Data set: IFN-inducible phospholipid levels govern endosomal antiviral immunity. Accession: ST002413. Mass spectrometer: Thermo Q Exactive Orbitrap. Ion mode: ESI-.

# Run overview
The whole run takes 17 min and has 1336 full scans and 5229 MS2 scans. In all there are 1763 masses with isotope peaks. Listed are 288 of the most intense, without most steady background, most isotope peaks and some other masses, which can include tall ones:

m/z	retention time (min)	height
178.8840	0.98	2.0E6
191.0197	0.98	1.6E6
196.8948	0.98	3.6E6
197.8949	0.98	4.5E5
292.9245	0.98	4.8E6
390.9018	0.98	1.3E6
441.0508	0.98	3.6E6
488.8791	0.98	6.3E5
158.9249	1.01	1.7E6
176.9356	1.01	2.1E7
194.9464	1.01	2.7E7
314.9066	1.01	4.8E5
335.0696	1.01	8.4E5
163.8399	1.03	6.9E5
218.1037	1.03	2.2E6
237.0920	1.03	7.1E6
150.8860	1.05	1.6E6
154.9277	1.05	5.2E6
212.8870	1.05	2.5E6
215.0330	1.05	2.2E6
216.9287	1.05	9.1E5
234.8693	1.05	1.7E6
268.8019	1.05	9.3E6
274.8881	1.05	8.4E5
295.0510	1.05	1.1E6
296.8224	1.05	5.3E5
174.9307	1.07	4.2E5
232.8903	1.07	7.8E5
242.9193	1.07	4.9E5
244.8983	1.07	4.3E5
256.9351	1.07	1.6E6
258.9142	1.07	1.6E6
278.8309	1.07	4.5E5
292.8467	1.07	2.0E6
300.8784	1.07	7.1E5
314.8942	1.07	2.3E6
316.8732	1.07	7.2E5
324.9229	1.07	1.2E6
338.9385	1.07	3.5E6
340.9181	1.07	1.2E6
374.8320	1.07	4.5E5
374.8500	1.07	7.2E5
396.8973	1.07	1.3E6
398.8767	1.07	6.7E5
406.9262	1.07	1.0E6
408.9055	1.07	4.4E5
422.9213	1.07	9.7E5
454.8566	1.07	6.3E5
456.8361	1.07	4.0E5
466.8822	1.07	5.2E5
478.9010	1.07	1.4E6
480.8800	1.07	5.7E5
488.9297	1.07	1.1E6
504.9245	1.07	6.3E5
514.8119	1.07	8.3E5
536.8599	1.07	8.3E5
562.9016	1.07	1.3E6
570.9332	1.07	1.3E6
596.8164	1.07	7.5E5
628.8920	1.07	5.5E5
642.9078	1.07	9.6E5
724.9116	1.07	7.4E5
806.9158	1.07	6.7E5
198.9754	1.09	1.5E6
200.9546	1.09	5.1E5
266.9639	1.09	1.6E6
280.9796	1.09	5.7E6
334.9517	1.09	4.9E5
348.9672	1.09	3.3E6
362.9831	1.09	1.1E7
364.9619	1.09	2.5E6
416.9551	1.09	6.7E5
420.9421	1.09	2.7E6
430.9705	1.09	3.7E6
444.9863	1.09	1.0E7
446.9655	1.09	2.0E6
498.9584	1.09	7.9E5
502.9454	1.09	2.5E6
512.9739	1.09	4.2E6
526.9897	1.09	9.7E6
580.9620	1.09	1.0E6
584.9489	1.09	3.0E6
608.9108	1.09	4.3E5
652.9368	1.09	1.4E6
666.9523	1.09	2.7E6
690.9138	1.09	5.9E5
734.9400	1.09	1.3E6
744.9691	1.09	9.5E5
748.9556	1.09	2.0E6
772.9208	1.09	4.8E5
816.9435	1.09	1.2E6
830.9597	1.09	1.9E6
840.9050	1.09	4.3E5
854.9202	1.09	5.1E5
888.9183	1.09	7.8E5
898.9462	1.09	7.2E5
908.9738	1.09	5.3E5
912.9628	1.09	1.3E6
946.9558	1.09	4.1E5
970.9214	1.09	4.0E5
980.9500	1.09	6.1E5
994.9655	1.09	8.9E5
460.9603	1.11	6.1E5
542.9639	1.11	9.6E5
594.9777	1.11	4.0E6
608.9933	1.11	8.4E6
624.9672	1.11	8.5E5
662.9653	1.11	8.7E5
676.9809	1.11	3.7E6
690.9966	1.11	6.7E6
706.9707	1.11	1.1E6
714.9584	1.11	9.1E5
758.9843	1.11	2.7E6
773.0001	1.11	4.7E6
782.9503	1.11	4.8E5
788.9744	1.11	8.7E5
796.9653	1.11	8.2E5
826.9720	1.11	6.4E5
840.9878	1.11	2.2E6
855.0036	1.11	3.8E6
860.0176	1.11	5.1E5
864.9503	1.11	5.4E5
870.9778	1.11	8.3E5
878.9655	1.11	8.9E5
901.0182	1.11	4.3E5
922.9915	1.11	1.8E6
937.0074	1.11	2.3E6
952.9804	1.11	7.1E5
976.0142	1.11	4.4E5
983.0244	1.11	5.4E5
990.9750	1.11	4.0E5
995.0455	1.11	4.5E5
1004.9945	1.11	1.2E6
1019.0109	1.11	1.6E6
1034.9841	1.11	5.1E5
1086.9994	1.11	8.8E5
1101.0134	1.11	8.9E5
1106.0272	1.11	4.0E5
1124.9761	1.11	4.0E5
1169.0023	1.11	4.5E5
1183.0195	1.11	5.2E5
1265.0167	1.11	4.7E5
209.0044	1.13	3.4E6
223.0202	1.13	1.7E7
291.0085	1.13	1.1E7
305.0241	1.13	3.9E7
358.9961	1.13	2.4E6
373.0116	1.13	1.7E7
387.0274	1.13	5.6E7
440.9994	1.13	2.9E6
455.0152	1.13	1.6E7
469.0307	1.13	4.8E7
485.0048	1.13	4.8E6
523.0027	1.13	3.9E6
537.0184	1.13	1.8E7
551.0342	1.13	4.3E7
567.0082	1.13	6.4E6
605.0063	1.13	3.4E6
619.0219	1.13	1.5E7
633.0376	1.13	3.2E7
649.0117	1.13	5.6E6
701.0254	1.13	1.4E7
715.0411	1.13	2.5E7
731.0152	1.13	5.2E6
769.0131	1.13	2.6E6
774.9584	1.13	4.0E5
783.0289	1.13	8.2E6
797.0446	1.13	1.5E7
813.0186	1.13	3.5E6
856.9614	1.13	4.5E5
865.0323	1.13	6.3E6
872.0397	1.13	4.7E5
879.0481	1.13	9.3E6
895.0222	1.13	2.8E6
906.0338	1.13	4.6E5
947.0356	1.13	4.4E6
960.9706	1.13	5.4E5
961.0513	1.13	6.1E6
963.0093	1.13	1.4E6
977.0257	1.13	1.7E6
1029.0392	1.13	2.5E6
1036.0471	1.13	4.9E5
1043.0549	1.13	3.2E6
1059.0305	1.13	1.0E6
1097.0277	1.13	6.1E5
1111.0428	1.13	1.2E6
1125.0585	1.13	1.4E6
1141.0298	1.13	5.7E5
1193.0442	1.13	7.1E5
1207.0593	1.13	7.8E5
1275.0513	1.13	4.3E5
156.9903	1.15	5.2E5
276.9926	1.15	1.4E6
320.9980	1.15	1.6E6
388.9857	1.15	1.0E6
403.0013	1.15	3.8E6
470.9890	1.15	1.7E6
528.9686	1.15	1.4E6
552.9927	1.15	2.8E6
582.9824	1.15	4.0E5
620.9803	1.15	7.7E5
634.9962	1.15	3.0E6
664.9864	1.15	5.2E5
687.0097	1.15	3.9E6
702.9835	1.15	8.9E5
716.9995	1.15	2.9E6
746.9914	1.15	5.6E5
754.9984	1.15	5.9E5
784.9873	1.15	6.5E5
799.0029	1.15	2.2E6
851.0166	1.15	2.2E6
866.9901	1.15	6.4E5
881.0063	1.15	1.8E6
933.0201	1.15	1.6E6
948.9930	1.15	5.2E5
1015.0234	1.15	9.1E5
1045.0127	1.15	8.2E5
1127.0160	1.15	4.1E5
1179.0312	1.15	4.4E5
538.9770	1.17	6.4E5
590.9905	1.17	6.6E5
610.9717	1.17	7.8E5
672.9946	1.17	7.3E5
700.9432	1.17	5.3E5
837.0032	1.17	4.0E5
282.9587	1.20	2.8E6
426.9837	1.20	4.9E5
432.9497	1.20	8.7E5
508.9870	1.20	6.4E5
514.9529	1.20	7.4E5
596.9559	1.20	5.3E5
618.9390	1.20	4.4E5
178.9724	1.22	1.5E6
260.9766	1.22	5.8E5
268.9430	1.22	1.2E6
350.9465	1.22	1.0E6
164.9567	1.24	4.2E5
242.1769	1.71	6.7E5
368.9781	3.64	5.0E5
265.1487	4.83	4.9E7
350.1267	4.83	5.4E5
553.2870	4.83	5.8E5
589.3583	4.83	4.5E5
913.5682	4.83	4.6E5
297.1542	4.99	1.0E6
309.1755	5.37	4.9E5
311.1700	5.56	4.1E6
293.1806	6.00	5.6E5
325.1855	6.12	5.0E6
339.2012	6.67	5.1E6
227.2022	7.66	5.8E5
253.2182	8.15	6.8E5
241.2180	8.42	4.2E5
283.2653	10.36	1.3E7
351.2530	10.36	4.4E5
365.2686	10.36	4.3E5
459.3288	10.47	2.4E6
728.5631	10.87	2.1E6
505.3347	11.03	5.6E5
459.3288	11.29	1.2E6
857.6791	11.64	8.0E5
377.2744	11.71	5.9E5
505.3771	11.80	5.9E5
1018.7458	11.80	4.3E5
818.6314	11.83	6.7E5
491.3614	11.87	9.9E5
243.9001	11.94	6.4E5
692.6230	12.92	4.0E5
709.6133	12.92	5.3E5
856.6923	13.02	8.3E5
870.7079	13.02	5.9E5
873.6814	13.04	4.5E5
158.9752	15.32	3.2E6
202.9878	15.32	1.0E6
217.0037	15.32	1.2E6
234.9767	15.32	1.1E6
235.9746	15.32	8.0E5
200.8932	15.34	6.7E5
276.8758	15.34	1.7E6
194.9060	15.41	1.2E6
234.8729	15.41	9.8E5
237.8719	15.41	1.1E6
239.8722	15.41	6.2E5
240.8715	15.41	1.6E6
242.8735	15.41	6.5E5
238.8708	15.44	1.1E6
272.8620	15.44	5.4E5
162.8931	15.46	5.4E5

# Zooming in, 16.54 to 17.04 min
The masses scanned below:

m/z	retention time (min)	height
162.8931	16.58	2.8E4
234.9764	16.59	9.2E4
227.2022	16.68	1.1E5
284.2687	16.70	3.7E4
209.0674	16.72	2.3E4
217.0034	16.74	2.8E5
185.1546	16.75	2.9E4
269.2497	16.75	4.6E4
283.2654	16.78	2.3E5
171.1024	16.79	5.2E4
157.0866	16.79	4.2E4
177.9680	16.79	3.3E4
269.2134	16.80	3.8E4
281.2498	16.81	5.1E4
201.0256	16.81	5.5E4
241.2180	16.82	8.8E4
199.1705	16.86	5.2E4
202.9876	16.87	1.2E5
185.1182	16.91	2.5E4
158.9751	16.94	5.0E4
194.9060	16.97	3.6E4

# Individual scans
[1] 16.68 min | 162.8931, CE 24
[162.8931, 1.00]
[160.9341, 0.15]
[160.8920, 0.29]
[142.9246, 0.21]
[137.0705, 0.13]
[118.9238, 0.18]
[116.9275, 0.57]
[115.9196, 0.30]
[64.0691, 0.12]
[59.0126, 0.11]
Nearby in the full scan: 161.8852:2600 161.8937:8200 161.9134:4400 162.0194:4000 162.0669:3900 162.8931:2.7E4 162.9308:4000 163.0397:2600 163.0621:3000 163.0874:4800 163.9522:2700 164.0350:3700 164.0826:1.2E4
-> Likely inorganic or metal-containing ion. Confidence 0.80.

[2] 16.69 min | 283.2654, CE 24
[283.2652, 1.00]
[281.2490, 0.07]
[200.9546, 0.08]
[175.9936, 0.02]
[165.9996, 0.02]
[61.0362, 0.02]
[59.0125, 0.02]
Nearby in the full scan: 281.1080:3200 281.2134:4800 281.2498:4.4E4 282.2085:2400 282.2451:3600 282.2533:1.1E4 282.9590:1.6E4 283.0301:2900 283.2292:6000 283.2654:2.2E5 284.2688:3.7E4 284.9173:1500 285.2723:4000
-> C18H35O2-; most likely C18H36O2 as [M-H]-. No structure assigned.

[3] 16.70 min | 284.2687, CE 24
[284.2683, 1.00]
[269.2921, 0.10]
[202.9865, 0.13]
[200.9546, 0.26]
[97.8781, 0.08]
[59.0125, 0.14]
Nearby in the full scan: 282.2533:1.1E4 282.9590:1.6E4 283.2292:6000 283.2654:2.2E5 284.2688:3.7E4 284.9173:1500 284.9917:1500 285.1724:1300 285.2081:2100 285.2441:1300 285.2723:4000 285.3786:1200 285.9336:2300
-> Composition C18H35O2-; not identified further. The selected precursor is its M+1 isotope peak.

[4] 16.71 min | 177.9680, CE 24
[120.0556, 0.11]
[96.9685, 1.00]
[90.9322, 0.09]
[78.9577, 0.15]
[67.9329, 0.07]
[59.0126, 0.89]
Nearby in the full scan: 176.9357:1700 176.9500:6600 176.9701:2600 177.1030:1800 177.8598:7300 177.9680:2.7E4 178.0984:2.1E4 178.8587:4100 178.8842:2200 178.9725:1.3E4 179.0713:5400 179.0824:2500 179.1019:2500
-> Likely inorganic or metal-containing ion. Confidence 0.80. The spectrum may be mixed.

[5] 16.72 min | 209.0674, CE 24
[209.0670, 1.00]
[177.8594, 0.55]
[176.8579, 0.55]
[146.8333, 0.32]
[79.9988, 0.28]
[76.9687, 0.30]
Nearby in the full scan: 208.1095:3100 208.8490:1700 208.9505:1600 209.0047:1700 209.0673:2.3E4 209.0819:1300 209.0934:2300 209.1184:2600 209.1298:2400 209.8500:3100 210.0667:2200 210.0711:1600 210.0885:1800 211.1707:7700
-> Likely inorganic or metal-containing ion. A better scan would help confirm this. Confidence 0.78.

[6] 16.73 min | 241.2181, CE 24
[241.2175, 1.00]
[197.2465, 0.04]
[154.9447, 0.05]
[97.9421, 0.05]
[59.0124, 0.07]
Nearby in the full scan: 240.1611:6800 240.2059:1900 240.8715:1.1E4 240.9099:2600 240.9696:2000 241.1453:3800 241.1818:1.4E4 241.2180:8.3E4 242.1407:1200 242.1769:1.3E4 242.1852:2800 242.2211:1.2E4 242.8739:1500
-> Best ion formula, uncertain: C15H29O2-. A better scan would help confirm this.

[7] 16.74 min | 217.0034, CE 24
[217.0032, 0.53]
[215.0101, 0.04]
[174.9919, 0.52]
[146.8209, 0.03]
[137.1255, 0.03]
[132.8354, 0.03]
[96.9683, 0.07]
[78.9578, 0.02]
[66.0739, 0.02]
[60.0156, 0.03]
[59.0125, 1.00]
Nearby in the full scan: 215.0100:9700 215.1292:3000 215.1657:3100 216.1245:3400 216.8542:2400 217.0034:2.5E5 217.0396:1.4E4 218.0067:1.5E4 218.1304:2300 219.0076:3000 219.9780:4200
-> Precursor loses C2H2O to 174.9919. Formula candidates: C4H11O6P2-, score 0.50; C5H5N4O4S-, score 0.45. The first would be C4H12O6P2 as [M-H]-. Assuming C4H11O6P2-: peaks explained: 174.9919 C2H9O5P2-, 59.0125 C2H3O2-.

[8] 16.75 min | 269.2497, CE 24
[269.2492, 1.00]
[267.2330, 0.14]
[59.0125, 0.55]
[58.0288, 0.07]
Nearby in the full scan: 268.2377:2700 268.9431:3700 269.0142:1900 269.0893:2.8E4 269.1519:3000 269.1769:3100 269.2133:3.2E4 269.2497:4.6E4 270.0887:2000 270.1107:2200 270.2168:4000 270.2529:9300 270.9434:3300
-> Best ion formula, uncertain: C17H33O2-. Confidence 0.64. The spectrum may be mixed.
Peaks: 59.0125 C2H3O2-; 269.2492 precursor

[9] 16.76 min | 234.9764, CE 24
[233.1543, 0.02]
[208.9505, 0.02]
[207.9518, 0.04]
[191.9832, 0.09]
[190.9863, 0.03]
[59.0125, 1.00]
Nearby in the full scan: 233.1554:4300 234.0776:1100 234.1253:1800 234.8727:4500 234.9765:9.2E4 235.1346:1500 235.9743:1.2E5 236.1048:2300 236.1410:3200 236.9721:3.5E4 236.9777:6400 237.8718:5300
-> Formula candidates: C3H9O8P2-, score 0.10.

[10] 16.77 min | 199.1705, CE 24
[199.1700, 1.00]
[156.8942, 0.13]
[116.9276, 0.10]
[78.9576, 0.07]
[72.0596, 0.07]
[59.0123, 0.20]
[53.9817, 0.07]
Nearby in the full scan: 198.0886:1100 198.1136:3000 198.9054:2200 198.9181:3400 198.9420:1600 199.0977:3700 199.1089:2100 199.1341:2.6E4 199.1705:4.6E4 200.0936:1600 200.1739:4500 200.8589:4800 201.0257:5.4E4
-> Best ion formula, uncertain: C12H23O2-. A better scan would help confirm this.

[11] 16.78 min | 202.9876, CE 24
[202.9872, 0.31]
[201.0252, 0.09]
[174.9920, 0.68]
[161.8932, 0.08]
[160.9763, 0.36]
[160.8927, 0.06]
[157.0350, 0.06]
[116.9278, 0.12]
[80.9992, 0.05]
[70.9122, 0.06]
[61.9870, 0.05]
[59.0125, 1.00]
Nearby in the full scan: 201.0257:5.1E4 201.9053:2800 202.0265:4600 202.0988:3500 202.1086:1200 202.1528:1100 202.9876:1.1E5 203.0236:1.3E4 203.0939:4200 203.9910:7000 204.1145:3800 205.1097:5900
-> Precursor loses CO to 174.9920, C2H2O to 160.9763. Formula candidates: C3H9O6P2-, score 0.66; C5H4N2O5P-, score 0.18. The first would be C3H10O6P2 as [M-H]-. Assuming C3H9O6P2-: peaks explained: 174.9920 C2H9O5P2-, 160.9763 CH7O5P2-, 59.0125 C2H3O2-.

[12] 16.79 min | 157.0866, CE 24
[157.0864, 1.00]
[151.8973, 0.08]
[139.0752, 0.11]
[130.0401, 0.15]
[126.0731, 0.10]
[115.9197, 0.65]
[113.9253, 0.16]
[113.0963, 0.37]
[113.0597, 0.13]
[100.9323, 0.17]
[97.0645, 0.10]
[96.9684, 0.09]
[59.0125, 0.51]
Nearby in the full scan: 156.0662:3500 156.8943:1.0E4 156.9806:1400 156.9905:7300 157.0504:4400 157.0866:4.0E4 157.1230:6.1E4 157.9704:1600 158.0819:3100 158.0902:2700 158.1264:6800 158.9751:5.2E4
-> Composition C8H13O3-; not identified further. A better scan would help confirm this. The spectrum may be mixed.

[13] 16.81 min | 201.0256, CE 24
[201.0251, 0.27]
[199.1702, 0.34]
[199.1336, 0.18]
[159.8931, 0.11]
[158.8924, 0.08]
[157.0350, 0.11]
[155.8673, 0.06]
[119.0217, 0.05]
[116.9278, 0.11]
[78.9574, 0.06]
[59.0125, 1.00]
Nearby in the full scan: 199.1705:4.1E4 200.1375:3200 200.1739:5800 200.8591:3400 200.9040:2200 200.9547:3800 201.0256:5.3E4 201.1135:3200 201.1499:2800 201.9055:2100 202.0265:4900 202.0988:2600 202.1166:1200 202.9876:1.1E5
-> Precursor loses CO2 to 157.0350.

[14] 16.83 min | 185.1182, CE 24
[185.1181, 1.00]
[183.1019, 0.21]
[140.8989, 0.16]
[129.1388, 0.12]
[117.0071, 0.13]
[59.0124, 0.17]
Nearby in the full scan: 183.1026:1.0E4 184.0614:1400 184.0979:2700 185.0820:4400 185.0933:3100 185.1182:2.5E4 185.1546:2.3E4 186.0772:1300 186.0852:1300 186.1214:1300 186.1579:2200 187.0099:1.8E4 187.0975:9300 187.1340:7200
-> Best ion formula, uncertain: C10H17O3-. A better scan would help confirm this. The spectrum may be mixed.

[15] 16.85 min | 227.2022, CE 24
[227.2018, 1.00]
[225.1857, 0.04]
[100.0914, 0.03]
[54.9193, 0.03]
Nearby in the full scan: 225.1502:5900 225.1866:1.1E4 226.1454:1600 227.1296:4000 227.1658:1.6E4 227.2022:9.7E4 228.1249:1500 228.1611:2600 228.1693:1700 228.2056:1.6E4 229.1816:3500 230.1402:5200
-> Best ion formula, uncertain: C14H27O2-.

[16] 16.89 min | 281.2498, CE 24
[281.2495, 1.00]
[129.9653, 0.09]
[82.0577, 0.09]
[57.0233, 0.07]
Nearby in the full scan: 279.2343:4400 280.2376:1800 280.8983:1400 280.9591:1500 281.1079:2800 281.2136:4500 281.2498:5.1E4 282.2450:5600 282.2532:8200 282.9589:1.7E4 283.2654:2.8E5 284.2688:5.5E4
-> Best ion formula, uncertain: C18H33O2-. A better scan would help confirm this.

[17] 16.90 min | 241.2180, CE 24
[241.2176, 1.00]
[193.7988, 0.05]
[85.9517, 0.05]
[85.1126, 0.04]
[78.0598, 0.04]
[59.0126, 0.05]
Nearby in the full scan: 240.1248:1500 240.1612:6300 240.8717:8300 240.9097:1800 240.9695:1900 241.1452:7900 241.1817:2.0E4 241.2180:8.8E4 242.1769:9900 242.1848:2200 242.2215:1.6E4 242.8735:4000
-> Best ion formula, uncertain: C15H29O2-. A better scan would help confirm this.

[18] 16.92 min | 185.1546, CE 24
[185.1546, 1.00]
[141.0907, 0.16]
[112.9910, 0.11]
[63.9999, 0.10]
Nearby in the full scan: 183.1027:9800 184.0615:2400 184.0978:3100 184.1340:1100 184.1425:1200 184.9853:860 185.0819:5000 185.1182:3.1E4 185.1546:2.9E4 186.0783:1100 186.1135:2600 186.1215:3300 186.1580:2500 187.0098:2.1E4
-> Best ion formula, uncertain: C11H21O2-. The spectrum may be mixed.

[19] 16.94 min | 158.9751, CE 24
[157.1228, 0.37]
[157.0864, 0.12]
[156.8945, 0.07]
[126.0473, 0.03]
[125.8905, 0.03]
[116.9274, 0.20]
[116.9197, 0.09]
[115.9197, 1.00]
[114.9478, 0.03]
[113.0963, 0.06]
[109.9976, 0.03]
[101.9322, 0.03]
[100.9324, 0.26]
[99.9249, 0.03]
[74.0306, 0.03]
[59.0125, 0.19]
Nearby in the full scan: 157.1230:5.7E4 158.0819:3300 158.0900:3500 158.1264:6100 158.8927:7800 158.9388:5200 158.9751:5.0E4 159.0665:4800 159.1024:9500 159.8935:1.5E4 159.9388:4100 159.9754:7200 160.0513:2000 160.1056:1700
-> Likely inorganic or metal-containing ion. Confidence 0.80.

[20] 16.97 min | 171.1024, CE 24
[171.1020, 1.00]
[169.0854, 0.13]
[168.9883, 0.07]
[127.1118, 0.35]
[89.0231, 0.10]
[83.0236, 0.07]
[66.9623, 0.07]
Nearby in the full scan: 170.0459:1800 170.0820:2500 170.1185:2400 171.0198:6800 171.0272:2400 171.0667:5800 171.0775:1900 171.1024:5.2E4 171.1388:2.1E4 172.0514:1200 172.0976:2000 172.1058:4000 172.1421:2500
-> Best ion formula, uncertain: C9H15O3-. A better scan would help confirm this.

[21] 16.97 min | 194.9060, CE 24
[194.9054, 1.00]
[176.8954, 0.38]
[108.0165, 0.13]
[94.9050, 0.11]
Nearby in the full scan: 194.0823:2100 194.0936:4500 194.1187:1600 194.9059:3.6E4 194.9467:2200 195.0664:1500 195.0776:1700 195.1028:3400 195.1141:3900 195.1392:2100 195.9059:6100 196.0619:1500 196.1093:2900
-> Likely inorganic or metal-containing ion. A better scan would help confirm this. Confidence 0.78.

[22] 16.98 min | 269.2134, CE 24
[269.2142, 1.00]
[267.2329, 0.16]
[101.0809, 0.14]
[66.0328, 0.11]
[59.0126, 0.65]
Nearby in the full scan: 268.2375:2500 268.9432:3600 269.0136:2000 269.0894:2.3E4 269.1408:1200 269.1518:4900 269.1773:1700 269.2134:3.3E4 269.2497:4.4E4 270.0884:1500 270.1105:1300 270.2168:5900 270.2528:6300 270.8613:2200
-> Best ion formula, uncertain: C16H29O3-. A better scan would help confirm this. Confidence 0.73. The spectrum may be mixed.
Peaks: 59.0126 C2H3O2-; 269.2142 precursor

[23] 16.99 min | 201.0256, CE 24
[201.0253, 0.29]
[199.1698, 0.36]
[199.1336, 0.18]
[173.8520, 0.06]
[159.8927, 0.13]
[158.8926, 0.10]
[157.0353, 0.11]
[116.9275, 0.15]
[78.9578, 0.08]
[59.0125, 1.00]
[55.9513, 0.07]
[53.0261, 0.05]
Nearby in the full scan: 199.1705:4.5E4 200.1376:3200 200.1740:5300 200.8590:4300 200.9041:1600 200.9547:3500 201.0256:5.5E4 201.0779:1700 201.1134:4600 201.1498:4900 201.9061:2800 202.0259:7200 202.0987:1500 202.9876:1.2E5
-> Precursor loses CO2 to 157.0353.

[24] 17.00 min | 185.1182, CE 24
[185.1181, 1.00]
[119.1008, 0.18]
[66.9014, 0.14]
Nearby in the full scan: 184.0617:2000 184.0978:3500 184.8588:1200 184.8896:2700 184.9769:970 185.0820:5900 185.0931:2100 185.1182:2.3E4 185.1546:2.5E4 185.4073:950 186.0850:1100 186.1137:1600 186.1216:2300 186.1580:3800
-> Best ion formula, uncertain: C10H17O3-. A better scan would help confirm this. The spectrum may be mixed.

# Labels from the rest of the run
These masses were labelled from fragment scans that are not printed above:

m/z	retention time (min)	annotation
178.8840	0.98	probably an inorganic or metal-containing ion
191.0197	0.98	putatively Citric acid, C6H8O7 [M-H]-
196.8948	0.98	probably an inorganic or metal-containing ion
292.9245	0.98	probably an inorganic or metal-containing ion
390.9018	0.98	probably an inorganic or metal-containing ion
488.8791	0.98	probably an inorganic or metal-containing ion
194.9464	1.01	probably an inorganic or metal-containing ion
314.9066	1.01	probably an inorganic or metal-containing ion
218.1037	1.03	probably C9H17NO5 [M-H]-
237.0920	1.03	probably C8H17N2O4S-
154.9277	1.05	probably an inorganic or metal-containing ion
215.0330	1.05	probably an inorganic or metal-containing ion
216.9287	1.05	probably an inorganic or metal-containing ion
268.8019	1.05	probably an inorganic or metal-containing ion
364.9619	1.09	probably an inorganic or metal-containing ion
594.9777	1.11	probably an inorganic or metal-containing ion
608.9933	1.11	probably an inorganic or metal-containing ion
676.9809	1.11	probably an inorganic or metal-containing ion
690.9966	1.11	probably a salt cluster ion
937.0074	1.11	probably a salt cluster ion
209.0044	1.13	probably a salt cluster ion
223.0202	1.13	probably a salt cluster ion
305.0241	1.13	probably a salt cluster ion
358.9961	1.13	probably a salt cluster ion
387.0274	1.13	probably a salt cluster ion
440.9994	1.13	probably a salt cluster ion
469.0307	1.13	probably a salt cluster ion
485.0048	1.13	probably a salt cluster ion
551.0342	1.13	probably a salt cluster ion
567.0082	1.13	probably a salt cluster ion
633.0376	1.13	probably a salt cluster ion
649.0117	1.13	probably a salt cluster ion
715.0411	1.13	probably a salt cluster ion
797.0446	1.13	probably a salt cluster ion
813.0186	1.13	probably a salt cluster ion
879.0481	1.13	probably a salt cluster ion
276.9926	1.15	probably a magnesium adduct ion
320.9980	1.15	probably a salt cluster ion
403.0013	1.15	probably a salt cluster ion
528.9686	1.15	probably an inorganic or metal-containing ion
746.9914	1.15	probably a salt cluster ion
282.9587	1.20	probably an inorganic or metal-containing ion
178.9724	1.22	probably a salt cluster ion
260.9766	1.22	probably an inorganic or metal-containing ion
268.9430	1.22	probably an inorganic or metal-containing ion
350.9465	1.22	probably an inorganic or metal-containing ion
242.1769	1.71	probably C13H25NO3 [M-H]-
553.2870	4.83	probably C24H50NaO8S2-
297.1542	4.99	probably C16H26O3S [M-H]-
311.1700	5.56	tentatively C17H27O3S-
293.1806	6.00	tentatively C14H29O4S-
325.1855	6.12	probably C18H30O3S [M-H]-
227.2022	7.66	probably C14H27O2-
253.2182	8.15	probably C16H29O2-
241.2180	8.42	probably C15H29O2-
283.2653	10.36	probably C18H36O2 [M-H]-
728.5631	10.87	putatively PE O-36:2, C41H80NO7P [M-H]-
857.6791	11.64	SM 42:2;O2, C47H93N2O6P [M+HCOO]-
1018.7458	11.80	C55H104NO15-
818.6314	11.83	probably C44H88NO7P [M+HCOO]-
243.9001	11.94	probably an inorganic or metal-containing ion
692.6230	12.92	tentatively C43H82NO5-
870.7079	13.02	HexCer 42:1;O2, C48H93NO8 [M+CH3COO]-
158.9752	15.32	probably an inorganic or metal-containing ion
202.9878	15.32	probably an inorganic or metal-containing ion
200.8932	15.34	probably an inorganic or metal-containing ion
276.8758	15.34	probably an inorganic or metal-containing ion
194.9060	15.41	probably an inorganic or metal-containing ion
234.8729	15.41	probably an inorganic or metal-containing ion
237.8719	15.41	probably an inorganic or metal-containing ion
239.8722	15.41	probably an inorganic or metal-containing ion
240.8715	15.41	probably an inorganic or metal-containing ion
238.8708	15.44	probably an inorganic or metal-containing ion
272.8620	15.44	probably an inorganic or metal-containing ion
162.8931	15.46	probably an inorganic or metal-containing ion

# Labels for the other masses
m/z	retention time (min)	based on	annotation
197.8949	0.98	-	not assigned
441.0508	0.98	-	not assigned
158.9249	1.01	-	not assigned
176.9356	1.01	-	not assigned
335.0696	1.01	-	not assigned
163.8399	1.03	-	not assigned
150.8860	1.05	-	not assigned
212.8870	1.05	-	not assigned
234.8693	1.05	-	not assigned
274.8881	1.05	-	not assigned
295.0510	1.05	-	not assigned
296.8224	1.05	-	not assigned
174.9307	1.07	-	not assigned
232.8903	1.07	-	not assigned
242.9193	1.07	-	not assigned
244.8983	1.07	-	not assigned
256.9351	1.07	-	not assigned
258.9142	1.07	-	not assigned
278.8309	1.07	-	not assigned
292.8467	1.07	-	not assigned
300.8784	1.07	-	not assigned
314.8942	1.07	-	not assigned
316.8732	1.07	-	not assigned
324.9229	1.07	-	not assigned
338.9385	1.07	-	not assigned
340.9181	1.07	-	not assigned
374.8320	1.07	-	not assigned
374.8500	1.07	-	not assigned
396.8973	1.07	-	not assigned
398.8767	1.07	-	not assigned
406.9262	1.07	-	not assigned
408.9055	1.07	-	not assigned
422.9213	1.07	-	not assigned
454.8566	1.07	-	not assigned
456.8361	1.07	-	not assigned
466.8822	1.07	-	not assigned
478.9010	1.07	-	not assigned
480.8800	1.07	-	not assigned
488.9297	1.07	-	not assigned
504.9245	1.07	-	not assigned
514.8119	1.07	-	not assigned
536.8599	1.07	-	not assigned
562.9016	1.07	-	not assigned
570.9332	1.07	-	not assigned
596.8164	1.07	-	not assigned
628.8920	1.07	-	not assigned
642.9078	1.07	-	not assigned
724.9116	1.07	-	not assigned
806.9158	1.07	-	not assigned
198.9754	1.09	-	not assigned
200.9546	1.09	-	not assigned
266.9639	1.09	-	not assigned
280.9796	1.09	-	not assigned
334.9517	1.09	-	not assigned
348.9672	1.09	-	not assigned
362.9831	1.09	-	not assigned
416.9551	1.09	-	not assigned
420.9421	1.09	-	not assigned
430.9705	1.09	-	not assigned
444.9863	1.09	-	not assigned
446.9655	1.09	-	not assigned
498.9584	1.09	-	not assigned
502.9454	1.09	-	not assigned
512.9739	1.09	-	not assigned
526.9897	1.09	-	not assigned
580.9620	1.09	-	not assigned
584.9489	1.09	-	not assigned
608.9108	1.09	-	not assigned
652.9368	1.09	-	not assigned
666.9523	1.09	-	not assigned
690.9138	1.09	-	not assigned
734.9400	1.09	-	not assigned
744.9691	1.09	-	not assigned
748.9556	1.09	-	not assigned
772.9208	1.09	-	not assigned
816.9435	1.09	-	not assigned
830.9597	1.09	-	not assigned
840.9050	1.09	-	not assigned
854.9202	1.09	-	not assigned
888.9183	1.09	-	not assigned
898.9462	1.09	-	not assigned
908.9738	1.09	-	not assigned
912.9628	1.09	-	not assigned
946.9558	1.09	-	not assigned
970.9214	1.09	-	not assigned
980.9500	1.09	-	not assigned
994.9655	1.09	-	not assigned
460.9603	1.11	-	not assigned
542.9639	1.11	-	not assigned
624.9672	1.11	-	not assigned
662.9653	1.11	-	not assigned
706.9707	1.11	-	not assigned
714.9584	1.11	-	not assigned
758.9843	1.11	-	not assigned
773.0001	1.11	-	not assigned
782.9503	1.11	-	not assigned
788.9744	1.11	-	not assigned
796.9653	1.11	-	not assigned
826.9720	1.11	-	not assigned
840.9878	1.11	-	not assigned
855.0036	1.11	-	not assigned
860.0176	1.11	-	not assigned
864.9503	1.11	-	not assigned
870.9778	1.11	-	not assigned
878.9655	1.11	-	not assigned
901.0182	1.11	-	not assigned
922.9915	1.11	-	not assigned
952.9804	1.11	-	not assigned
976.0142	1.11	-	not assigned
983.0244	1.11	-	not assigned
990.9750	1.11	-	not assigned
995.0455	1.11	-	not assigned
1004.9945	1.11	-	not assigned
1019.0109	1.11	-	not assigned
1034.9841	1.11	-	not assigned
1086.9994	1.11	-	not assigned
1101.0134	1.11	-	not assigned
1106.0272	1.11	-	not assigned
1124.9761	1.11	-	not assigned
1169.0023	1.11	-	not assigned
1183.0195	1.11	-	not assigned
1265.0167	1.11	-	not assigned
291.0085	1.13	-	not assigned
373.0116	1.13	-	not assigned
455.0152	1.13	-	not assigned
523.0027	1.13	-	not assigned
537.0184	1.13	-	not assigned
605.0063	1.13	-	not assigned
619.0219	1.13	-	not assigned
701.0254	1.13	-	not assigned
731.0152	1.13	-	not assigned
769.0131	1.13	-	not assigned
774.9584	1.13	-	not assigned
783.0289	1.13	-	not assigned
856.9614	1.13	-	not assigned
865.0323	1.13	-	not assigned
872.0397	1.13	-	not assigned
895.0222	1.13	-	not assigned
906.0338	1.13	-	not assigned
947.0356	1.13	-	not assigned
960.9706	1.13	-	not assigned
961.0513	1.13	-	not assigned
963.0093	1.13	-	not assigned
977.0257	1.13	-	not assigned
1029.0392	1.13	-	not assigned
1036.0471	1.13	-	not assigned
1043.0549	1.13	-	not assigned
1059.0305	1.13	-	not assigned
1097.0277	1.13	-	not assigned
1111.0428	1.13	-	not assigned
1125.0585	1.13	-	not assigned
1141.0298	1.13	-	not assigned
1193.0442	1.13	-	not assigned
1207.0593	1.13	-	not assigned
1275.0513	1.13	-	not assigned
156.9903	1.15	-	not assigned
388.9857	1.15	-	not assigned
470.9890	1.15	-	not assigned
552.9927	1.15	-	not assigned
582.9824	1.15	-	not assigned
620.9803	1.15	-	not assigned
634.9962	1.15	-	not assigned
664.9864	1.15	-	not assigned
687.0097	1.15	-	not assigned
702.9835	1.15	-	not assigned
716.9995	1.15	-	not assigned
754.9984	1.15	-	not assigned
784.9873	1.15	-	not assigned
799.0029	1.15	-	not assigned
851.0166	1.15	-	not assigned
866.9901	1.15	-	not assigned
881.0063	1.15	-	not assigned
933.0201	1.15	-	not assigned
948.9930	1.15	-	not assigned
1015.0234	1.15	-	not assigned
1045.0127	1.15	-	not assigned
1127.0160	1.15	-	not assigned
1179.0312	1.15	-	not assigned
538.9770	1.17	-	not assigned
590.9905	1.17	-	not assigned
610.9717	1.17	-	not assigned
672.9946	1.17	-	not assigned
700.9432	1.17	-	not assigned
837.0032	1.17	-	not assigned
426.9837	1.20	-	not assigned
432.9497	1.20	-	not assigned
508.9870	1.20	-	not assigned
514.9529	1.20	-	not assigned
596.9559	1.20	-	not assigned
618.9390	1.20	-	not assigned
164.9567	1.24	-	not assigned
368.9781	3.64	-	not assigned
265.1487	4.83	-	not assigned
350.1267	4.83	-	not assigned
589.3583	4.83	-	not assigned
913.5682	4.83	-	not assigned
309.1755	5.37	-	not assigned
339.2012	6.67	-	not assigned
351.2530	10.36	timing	probably [M-H+HCOONa]- of the molecule that gives 283.2653 (C18H36O2)
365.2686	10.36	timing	probably [M-H+CH3COONa]- of the molecule that gives 283.2653 (C18H36O2)
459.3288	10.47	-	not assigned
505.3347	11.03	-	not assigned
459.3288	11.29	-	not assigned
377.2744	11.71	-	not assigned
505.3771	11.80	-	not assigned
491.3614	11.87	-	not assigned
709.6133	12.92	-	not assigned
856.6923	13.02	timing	probably [M+HCOO]- of the molecule that gives 870.7079 (HexCer 42:1;O2)
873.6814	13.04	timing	probably [M+NO3]- of the molecule that gives 870.7079 (HexCer 42:1;O2)
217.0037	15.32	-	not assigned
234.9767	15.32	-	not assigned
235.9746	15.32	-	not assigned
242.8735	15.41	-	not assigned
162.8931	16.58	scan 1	probably an inorganic or metal-containing ion
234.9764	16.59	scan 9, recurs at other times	not assigned (perhaps background, or a peak's tail)
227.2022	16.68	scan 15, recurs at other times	tentatively C14H27O2- (perhaps background, or a peak's tail)
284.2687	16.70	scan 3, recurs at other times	perhaps an isotope peak of C18H35O2- (perhaps background, or a peak's tail)
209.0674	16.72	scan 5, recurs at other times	probably an inorganic or metal-containing ion (perhaps background, or a peak's tail)
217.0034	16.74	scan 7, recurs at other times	not assigned (perhaps background, or a peak's tail)
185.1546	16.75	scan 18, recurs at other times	tentatively C11H21O2- (the spectrum may be mixed) (perhaps background, or a peak's tail)
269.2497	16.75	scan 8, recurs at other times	tentatively C17H33O2- (the spectrum may be mixed) (perhaps background, or a peak's tail)
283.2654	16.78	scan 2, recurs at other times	probably C18H36O2 [M-H]- (perhaps background, or a peak's tail)
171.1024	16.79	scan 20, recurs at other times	tentatively C9H15O3- (perhaps background, or a peak's tail)
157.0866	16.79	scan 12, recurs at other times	probably C8H13O3- (the spectrum may be mixed) (perhaps background, or a peak's tail)
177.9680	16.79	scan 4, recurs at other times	probably an inorganic or metal-containing ion (perhaps background, or a peak's tail)
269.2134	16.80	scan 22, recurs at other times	tentatively C16H29O3- (the spectrum may be mixed) (perhaps background, or a peak's tail)
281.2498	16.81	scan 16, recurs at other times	tentatively C18H33O2- (perhaps background, or a peak's tail)
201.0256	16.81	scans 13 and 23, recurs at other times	not assigned (perhaps background, or a peak's tail)
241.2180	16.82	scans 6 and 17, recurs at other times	tentatively C15H29O2- (perhaps background, or a peak's tail)
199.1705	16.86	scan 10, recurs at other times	tentatively C12H23O2- (perhaps background, or a peak's tail)
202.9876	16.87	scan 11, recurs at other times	not assigned (perhaps background, or a peak's tail)
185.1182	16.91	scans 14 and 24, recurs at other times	tentatively C10H17O3- (the spectrum may be mixed) (perhaps background, or a peak's tail)
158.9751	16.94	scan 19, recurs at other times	probably an inorganic or metal-containing ion (perhaps background, or a peak's tail)
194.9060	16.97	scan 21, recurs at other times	probably an inorganic or metal-containing ion (perhaps background, or a peak's tail)

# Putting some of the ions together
- At 10.36 min, 3 masses probably come from one molecule, C18H36O2: 283.2653 [M-H]-, 351.2530 [M-H+HCOONa]- and 365.2686 [M-H+CH3COONa]-.
- At 13.02 min, 3 masses probably come from one molecule, HexCer 42:1;O2 (C48H93NO8): 870.7079 [M+CH3COO]-, 856.6923 [M+HCOO]- and 873.6814 [M+NO3]-.